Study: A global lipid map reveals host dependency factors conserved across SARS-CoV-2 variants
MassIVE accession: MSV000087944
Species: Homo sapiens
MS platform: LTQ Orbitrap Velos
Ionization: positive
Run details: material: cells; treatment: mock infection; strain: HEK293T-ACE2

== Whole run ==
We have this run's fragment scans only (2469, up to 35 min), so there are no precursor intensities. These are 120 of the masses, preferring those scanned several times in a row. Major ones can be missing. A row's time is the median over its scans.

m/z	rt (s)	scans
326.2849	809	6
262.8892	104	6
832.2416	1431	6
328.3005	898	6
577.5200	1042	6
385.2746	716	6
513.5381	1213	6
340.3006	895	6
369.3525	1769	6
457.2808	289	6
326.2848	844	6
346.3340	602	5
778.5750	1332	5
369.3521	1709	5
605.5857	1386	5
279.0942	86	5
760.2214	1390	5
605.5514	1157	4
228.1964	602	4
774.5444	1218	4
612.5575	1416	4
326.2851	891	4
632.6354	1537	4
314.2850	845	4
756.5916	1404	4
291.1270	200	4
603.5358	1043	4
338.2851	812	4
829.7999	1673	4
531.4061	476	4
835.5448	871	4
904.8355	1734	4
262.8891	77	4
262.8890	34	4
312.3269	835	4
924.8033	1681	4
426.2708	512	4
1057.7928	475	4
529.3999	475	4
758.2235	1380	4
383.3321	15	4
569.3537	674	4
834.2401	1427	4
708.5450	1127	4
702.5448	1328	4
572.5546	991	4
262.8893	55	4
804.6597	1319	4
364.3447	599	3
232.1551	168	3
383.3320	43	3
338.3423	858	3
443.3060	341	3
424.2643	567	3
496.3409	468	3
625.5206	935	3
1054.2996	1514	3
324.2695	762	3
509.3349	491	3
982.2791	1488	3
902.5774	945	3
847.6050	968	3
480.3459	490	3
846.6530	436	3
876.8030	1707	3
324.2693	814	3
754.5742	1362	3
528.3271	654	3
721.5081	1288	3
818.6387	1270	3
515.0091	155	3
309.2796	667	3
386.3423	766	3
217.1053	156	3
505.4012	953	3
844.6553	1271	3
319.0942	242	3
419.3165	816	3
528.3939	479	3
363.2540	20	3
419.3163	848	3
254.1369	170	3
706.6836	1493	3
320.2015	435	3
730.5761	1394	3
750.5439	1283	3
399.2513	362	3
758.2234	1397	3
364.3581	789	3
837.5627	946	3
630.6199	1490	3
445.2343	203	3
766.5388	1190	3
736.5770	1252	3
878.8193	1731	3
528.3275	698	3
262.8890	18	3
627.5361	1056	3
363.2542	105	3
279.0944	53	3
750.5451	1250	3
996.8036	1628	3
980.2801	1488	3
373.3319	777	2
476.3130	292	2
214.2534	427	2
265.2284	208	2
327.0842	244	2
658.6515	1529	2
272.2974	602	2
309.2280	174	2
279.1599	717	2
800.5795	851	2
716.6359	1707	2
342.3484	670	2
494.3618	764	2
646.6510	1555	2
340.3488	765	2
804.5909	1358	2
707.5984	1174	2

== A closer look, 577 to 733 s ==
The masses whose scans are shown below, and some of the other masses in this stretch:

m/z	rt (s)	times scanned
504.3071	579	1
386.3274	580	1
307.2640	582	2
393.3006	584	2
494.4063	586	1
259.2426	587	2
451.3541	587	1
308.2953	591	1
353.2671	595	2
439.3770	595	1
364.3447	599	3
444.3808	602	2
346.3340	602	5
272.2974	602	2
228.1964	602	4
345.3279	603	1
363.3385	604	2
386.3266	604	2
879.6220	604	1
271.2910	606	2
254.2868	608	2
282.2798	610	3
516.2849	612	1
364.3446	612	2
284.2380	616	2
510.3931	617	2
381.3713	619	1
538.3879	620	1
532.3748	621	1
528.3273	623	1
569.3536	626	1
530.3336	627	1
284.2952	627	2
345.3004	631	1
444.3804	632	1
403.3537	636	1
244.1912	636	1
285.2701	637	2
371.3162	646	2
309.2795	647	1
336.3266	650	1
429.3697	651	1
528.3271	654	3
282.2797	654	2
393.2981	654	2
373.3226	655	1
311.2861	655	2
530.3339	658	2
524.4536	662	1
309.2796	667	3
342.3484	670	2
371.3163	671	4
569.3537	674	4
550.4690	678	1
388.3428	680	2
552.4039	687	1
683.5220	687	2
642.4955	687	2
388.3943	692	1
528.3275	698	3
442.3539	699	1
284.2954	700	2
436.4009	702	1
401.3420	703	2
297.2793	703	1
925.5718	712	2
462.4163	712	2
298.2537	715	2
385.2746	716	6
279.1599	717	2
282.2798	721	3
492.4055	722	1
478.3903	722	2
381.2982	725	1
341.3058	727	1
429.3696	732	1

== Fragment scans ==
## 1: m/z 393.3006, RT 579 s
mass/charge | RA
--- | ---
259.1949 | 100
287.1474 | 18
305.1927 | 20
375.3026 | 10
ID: Ion C24H41O4+, likely [M+H]+ of C24H40O4; structure open. Some main peaks are unassigned, so the spectrum may be mixed.

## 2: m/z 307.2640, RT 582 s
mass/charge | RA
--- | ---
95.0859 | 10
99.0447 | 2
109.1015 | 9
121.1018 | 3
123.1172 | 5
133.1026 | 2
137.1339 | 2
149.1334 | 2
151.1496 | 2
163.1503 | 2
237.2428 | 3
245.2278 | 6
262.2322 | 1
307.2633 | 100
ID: Composition C20H35O2+; not identified further.
Peaks: 307.2633 C20H35O2+ precursor; 245.2278 C18H29+; 149.1334 C11H17+; 123.1172 C9H15+; 121.1018 C9H13+; 109.1015 C8H13+; 99.0447 C5H7O2+; 95.0859 C7H11+

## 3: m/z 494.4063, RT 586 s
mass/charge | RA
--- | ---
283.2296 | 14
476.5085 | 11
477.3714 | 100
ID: Tentative composition C26H56NO7+. This scan alone may not settle the call. Some main peaks are unassigned, so the spectrum may be mixed.

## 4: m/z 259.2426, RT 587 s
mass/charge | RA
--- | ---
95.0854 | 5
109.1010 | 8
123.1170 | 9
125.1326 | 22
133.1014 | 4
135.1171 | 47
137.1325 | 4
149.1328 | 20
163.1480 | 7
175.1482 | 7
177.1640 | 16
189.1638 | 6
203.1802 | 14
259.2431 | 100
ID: Composition C19H31+; not identified further.
Peaks: 259.2431 C19H31+ precursor; 203.1802 C15H23+; 189.1638 C14H21+; 177.1640 C13H21+; 175.1482 C13H19+; 163.1480 C12H19+; 149.1328 C11H17+; 137.1325 C10H17+; 135.1171 C10H15+; 133.1014 C10H13+; 125.1326 C9H17+; 123.1170 C9H15+; 109.1010 C8H13+; 95.0854 C7H11+

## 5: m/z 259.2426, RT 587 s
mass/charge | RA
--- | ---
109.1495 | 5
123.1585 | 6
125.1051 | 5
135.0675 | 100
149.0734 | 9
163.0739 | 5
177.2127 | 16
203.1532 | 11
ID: Composition C19H31+; not identified further. This scan alone may not settle the call. Some main peaks are unassigned, so the spectrum may be mixed.

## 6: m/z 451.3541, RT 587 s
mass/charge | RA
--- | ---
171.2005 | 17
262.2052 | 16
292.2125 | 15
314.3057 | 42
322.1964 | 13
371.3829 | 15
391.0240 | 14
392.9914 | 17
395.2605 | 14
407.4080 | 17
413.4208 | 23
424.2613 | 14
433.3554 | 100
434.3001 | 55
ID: Tentative composition C26H47N2O4+. This scan alone may not settle the call. Some main peaks are unassigned, so the spectrum may be mixed.

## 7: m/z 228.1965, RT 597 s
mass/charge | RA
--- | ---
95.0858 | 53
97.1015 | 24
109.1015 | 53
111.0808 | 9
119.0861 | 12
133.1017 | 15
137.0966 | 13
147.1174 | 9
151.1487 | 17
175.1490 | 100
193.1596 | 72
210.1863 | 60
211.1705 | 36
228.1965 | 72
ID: Composition C13H26NO2+; not identified further. Likely class: Fatty Acyls.
Peaks: 228.1965 C13H26NO2+ precursor; 211.1705 C13H23O2+; 210.1863 C13H24NO+; 193.1596 C13H21O+; 175.1490 C13H19+; 151.1487 C11H19+; 147.1174 C11H15+; 133.1017 C10H13+; 119.0861 C9H11+; 111.0808 C7H11O+; 109.1015 C8H13+; 97.1015 C7H13+; 95.0858 C7H11+

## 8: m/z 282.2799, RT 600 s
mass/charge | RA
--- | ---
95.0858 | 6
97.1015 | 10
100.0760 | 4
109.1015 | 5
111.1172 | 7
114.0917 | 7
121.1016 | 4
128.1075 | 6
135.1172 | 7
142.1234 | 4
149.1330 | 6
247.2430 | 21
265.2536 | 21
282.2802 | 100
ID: FA 18:1 amide, C18H35NO, [M+H]+ (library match). Double-bond position and branching are not determined.
Peaks: 282.2802 C18H36NO+ precursor; 265.2536 C18H33O+; 247.2430 C18H31+; 149.1330 C11H17+; 142.1234 C8H16NO+; 135.1172 C10H15+; 128.1075 C7H14NO+; 121.1016 C9H13+; 114.0917 C6H12NO+; 111.1172 C8H15+; 109.1015 C8H13+; 100.0760 C5H10NO+; 97.1015 C7H13+; 95.0858 C7H11+

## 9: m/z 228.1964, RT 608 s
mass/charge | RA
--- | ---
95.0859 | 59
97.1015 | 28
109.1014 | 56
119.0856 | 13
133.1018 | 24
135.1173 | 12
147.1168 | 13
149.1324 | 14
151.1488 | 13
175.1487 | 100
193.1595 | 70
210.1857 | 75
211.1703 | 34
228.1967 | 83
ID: Composition C13H26NO2+; not identified further. Likely class: Fatty Acyls.
Peaks: 228.1967 C13H26NO2+ precursor; 211.1703 C13H23O2+; 210.1857 C13H24NO+; 193.1595 C13H21O+; 175.1487 C13H19+; 151.1488 C11H19+; 149.1324 C11H17+; 147.1168 C11H15+; 135.1173 C10H15+; 133.1018 C10H13+; 119.0856 C9H11+; 109.1014 C8H13+; 97.1015 C7H13+; 95.0859 C7H11+

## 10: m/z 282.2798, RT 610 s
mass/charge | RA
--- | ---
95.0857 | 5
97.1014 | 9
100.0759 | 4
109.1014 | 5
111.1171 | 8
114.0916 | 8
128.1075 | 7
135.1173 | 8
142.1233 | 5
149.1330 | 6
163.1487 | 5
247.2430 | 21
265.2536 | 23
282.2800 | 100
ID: Lipid FA 18:1 amide (C18H35NO, [M+H]+), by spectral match.
Peaks: 282.2800 C18H36NO+ precursor; 265.2536 C18H33O+; 247.2430 C18H31+; 149.1330 C11H17+; 142.1233 C8H16NO+; 135.1173 C10H15+; 128.1075 C7H14NO+; 114.0916 C6H12NO+; 111.1171 C8H15+; 109.1014 C8H13+; 100.0759 C5H10NO+; 97.1014 C7H13+; 95.0857 C7H11+

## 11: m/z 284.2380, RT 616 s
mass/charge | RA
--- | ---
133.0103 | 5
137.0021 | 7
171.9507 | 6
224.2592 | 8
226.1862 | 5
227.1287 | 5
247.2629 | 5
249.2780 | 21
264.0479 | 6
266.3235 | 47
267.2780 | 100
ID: Tentative composition C20H30N+. This scan alone may not settle the call. Some main peaks are unassigned, so the spectrum may be mixed.

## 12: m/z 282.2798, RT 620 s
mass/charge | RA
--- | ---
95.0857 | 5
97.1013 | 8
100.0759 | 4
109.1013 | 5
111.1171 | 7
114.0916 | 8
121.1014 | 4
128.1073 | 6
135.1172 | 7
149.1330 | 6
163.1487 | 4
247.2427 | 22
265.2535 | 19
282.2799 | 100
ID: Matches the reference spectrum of FA 18:1 amide: C18H35NO, ion [M+H]+. The chain is known only by its carbons and double bonds.
Peaks: 282.2799 C18H36NO+ precursor; 265.2535 C18H33O+; 247.2427 C18H31+; 149.1330 C11H17+; 135.1172 C10H15+; 128.1073 C7H14NO+; 121.1014 C9H13+; 114.0916 C6H12NO+; 111.1171 C8H15+; 109.1013 C8H13+; 100.0759 C5H10NO+; 97.1013 C7H13+; 95.0857 C7H11+

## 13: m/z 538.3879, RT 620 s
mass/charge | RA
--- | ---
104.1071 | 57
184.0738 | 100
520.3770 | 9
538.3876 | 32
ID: LPC 19:0, C27H56NO7P, [M+H]+; lysophosphatidylcholine by its class-specific fragments. Branching and the place of the chain on the backbone are not determined.
Peaks: 538.3876 C27H57NO7P+ precursor; 520.3770 C27H55NO6P+; 184.0738 C5H15NO4P+; 104.1071 C5H14NO+

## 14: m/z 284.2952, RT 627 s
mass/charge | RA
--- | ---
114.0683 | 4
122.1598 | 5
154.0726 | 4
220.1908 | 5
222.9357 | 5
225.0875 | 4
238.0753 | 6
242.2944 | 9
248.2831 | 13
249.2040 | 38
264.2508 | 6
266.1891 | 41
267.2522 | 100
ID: Tentative composition C18H38NO+. Some main peaks are unassigned, so the spectrum may be mixed.

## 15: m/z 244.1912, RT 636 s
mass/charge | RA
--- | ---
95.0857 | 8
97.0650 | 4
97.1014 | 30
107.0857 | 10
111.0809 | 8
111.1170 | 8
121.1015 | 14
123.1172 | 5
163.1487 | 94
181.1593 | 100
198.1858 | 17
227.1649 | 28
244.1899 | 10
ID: Composition C13H26NO3+; not identified further.
Peaks: 244.1899 C13H26NO3+ precursor; 227.1649 C13H23O3+; 198.1858 C12H24NO+; 181.1593 C12H21O+; 163.1487 C12H19+; 123.1172 C9H15+; 121.1015 C9H13+; 111.1170 C8H15+; 111.0809 C7H11O+; 107.0857 C8H11+; 97.1014 C7H13+; 97.0650 C6H9O+; 95.0857 C7H11+

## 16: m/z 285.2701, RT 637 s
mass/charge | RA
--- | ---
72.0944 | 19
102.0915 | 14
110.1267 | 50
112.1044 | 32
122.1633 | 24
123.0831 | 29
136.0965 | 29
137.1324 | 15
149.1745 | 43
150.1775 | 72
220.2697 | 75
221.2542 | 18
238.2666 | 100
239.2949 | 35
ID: Neutral losses: CH2O2 + H2O to 221.2542.

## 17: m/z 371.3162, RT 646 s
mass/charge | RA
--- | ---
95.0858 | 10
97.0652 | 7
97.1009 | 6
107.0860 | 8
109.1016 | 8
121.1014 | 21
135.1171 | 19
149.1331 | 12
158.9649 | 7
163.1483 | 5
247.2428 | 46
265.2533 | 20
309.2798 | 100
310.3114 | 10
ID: Ion C22H43O4+, likely [M+H]+ of C22H42O4; structure open.
Structure candidates for C22H42O4 [M+H]+, most likely first: 2-(2-hydroxyethoxy)ethyl (Z)-octadec-9-enoate, CCCCCCCCC=CCCCCCCCC(=O)OCCOCCO: 0.48; other: 0.52
Peaks: 309.2798 C20H37O2+; 265.2533 C18H33O+; 163.1483 C12H19+; 149.1331 C11H17+; 135.1171 C10H15+; 121.1014 C9H13+; 109.1016 C8H13+; 107.0860 C8H11+; 97.1009 C7H13+; 97.0652 C6H9O+; 95.0858 C7H11+

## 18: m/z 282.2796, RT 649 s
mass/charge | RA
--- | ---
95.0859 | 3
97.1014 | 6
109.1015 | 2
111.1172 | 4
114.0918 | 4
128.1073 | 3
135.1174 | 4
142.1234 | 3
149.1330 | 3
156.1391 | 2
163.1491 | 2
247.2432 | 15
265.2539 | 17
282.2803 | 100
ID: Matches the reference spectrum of FA 18:1 amide: C18H35NO, ion [M+H]+.
Peaks: 282.2803 C18H36NO+ precursor; 265.2539 C18H33O+; 247.2432 C18H31+; 156.1391 C9H18NO+; 149.1330 C11H17+; 142.1234 C8H16NO+; 135.1174 C10H15+; 128.1073 C7H14NO+; 114.0918 C6H12NO+; 111.1172 C8H15+; 109.1015 C8H13+; 97.1014 C7H13+; 95.0859 C7H11+

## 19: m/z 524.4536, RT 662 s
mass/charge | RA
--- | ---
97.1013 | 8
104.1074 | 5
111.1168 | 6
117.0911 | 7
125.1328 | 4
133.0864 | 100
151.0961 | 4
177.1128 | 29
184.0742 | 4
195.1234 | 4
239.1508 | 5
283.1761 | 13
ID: Ion C28H62NO7+, likely [M+NH4]+ of C28H58O7; structure open. Likely class: Organooxygen compounds.
Structure candidates for C28H58O7 [M+NH4]+, most likely first: CCCCCCCCCCCCCCCCOCCOCCOCCOCCOCCOCCO: 0.47; other: 0.53
Peaks: 283.1761 C12H27O7+; 195.1234 C8H19O5+; 151.0961 C6H15O4+; 125.1328 C9H17+; 117.0911 C6H13O2+; 111.1168 C8H15+; 97.1013 C7H13+

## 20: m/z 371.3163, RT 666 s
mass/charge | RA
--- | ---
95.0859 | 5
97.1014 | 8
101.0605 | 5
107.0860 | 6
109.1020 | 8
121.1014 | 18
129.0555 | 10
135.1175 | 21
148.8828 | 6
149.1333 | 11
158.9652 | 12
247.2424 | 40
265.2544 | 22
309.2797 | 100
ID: Ion C22H43O4+, likely [M+H]+ of C22H42O4; structure open. Likely class: Fatty Acyls.
Structure candidates for C22H42O4 [M+H]+, most likely first: 2-(2-hydroxyethoxy)ethyl (Z)-octadec-9-enoate, CCCCCCCCC=CCCCCCCCC(=O)OCCOCCO: 0.48; other: 0.52
Peaks: 309.2797 C20H37O2+; 149.1333 C11H17+; 135.1175 C10H15+; 129.0555 C6H9O3+; 121.1014 C9H13+; 109.1020 C8H13+; 107.0860 C8H11+; 101.0605 C5H9O2+; 97.1014 C7H13+; 95.0859 C7H11+

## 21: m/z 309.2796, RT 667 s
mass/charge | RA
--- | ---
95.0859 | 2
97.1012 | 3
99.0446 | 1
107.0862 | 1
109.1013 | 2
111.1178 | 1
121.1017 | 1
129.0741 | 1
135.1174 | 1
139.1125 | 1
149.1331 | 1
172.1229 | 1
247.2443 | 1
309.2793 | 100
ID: Composition C20H37O2+; not identified further.
Peaks: 309.2793 C20H37O2+ precursor; 149.1331 C11H17+; 139.1125 C9H15O+; 135.1174 C10H15+; 121.1017 C9H13+; 111.1178 C8H15+; 109.1013 C8H13+; 107.0862 C8H11+; 99.0446 C5H7O2+; 97.1012 C7H13+; 95.0859 C7H11+

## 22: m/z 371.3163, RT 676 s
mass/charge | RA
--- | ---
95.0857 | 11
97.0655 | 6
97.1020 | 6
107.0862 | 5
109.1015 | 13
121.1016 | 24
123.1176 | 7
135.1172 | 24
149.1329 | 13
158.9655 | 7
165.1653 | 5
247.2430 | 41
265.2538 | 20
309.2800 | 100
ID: Ion C22H43O4+, likely [M+H]+ of C22H42O4; structure open. Likely class: Fatty Acyls.
Structure candidates for C22H42O4 [M+H]+, most likely first: 2-(2-hydroxyethoxy)ethyl (Z)-octadec-9-enoate, CCCCCCCCC=CCCCCCCCC(=O)OCCOCCO: 0.48; other: 0.52
Peaks: 309.2800 C20H37O2+; 265.2538 C18H33O+; 149.1329 C11H17+; 135.1172 C10H15+; 123.1176 C9H15+; 121.1016 C9H13+; 109.1015 C8H13+; 107.0862 C8H11+; 97.1020 C7H13+; 97.0655 C6H9O+; 95.0857 C7H11+

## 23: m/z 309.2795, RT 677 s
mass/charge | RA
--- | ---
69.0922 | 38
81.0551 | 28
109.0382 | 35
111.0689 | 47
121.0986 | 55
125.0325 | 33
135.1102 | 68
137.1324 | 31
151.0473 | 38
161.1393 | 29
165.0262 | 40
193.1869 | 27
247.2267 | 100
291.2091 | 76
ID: Tentative composition C20H37O2+. Some main peaks are unassigned, so the spectrum may be mixed.

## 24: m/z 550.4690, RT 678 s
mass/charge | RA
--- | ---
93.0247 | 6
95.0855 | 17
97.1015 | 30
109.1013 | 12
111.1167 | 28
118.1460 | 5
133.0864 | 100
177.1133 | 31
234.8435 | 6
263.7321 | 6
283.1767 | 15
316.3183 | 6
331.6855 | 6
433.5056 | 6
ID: Ion C30H64NO7+, likely [M+NH4]+ of C30H60O7; structure open. Likely class: Organooxygen compounds.
Structure candidates for C30H60O7 [M+NH4]+, most likely first: CCCCCCCCC=CCCCCCCCCOCCOCCOCCOCCOCCOCCO: 0.48; other: 0.52
Peaks: 283.1767 C12H27O7+; 111.1167 C8H15+; 109.1013 C8H13+; 97.1015 C7H13+; 95.0855 C7H11+

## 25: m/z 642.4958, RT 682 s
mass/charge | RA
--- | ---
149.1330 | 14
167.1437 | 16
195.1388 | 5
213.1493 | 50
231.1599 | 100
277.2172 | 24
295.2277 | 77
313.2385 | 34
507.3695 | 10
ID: Ion C36H68NO8+, likely [M+NH4]+ of C36H64O8; structure open.
Peaks: 313.2385 C18H33O4+; 295.2277 C18H31O3+; 277.2172 C18H29O2+; 231.1599 C12H23O4+; 213.1493 C12H21O3+; 195.1388 C12H19O2+; 167.1437 C11H19O+; 149.1330 C11H17+

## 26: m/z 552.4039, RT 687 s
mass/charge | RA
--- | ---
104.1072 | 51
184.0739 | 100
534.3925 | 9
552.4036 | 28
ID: [M+H]+ of LPC 20:0, C28H58NO7P (rule-based lipid annotation).
Peaks: 552.4036 C28H59NO7P+ precursor; 534.3925 C28H57NO6P+; 184.0739 C5H15NO4P+; 104.1072 C5H14NO+

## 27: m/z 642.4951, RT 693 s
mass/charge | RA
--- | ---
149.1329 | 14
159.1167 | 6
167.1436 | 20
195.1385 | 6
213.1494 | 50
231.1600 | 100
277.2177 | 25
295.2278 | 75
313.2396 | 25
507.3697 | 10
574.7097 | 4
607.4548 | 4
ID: Ion C36H68NO8+, likely [M+NH4]+ of C36H64O8; structure open.
Peaks: 295.2278 C18H31O3+; 277.2177 C18H29O2+; 231.1600 C12H23O4+; 213.1494 C12H21O3+; 195.1385 C12H19O2+; 167.1436 C11H19O+; 159.1167 C12H15+; 149.1329 C11H17+

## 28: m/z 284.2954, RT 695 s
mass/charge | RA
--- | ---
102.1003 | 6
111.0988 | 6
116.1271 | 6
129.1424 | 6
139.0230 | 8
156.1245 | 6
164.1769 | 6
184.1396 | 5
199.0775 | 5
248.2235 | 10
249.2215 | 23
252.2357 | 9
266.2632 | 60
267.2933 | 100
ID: Composition C18H38NO+; not identified further.

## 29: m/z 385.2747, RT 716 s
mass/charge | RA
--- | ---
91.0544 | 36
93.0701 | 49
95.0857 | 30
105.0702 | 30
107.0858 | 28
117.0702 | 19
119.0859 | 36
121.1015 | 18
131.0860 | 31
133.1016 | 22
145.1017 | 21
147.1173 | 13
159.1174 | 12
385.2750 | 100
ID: Composition C25H37O3+; not identified further.
Peaks: 385.2750 C25H37O3+ precursor; 159.1174 C12H15+; 147.1173 C11H15+; 145.1017 C11H13+; 133.1016 C10H13+; 131.0860 C10H11+; 121.1015 C9H13+; 119.0859 C9H11+; 117.0702 C9H9+; 107.0858 C8H11+; 105.0702 C8H9+; 95.0857 C7H11+; 93.0701 C7H9+; 91.0544 C7H7+

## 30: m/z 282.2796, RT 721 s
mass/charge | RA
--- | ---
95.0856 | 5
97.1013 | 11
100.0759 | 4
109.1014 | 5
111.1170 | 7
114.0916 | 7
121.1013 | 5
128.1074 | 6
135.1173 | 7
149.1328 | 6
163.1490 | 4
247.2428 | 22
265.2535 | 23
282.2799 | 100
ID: FA 18:1 amide, C18H35NO, [M+H]+ (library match). The chain is known only by its carbons and double bonds.
Peaks: 282.2799 C18H36NO+ precursor; 265.2535 C18H33O+; 247.2428 C18H31+; 149.1328 C11H17+; 135.1173 C10H15+; 128.1074 C7H14NO+; 121.1013 C9H13+; 114.0916 C6H12NO+; 111.1170 C8H15+; 109.1014 C8H13+; 100.0759 C5H10NO+; 97.1013 C7H13+; 95.0856 C7H11+

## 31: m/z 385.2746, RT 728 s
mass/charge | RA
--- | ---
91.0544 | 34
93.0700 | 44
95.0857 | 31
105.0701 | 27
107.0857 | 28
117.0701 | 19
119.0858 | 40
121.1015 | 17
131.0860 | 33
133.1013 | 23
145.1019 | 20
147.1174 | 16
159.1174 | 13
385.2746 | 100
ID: Composition C25H37O3+; not identified further.
Peaks: 385.2746 C25H37O3+ precursor; 159.1174 C12H15+; 147.1174 C11H15+; 145.1019 C11H13+; 133.1013 C10H13+; 131.0860 C10H11+; 121.1015 C9H13+; 119.0858 C9H11+; 117.0701 C9H9+; 107.0857 C8H11+; 105.0701 C8H9+; 95.0857 C7H11+; 93.0700 C7H9+; 91.0544 C7H7+

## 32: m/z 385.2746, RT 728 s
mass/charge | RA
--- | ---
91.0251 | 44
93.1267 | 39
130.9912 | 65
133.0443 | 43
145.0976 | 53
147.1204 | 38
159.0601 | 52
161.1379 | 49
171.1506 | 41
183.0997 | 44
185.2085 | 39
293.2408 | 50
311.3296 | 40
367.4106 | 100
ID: Tentative composition C25H37O3+. Some main peaks are unassigned, so the spectrum may be mixed.

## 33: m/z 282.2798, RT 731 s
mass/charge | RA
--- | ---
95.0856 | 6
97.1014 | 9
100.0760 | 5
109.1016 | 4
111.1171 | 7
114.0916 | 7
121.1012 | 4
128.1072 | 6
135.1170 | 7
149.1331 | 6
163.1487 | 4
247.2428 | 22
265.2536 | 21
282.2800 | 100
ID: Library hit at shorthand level: FA 18:1 amide | C18H35NO | [M+H]+. The chain is known only by its carbons and double bonds. Class: fatty acid amide.
Peaks: 282.2800 C18H36NO+ precursor; 265.2536 C18H33O+; 247.2428 C18H31+; 149.1331 C11H17+; 135.1170 C10H15+; 128.1072 C7H14NO+; 121.1012 C9H13+; 114.0916 C6H12NO+; 111.1171 C8H15+; 109.1016 C8H13+; 100.0760 C5H10NO+; 97.1014 C7H13+; 95.0856 C7H11+

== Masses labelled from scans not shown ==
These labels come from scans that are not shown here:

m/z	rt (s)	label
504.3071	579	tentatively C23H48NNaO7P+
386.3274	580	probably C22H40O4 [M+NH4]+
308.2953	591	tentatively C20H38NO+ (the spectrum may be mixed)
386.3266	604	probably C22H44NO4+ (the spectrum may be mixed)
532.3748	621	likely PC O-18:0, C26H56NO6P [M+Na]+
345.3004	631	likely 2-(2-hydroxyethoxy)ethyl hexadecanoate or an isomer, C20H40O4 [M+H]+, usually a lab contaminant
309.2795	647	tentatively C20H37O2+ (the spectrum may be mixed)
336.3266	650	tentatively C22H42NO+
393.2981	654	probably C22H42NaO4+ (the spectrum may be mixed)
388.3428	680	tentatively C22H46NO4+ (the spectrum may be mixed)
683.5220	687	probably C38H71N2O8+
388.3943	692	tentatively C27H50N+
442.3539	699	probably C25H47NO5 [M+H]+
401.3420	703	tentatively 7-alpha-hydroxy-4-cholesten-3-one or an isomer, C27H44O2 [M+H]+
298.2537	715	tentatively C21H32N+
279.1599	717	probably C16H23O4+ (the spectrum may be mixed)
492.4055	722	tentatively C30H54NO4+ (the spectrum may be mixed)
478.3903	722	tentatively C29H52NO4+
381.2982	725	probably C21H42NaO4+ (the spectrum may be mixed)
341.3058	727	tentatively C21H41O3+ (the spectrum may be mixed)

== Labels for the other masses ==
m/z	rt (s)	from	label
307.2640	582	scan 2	C20H35O2+
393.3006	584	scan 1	probably C24H40O4 [M+H]+ (the spectrum may be mixed)
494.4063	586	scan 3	tentatively C26H56NO7+ (the spectrum may be mixed)
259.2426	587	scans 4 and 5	C19H31+
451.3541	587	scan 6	tentatively C26H47N2O4+ (the spectrum may be mixed)
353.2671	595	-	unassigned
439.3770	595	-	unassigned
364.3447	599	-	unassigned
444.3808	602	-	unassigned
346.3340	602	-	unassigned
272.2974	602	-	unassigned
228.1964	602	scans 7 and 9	C13H26NO2+
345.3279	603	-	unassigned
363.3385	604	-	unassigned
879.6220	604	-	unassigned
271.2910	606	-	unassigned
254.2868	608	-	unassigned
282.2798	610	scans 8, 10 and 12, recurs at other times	putatively FA 18:1 amide, C18H35NO [M+H]+, usually a lab contaminant (perhaps background, or a peak's tail)
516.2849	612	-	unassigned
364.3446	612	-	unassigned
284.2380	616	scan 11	tentatively C20H30N+ (the spectrum may be mixed)
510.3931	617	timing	probably [M+H]+ of the molecule that gives 532.3748 (likely PC O-18:0)
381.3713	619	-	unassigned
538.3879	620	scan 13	LPC 19:0, C27H56NO7P [M+H]+
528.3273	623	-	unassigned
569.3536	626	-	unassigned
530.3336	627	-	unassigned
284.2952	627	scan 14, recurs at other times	tentatively C18H38NO+ (the spectrum may be mixed) (perhaps background, or a peak's tail)
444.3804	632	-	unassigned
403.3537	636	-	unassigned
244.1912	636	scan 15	C13H26NO3+
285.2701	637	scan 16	unassigned
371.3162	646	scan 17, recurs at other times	probably C22H42O4 [M+H]+ (perhaps background, or a peak's tail)
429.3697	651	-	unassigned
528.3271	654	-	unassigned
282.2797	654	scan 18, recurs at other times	putatively FA 18:1 amide, C18H35NO [M+H]+, usually a lab contaminant (perhaps background, or a peak's tail)
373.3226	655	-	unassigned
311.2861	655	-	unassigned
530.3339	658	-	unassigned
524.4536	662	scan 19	probably C28H58O7 [M+NH4]+
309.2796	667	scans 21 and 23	C20H37O2+
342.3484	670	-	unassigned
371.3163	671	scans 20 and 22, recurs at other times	probably C22H42O4 [M+H]+ (perhaps background, or a peak's tail)
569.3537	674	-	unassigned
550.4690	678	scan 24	probably C30H60O7 [M+NH4]+
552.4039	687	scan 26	LPC 20:0, C28H58NO7P [M+H]+
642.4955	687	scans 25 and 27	probably C36H64O8 [M+NH4]+
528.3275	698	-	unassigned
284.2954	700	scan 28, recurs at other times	C18H38NO+ (perhaps background, or a peak's tail)
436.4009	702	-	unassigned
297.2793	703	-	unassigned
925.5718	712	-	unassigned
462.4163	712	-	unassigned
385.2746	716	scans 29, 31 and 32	C25H37O3+
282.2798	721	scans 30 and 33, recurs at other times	putatively FA 18:1 amide, C18H35NO [M+H]+, usually a lab contaminant (perhaps background, or a peak's tail)
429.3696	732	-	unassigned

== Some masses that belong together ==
- At 621 s, 2 masses probably come from one molecule, likely PC O-18:0 (C26H56NO6P): 532.3748 [M+Na]+ and 510.3931 [M+H]+.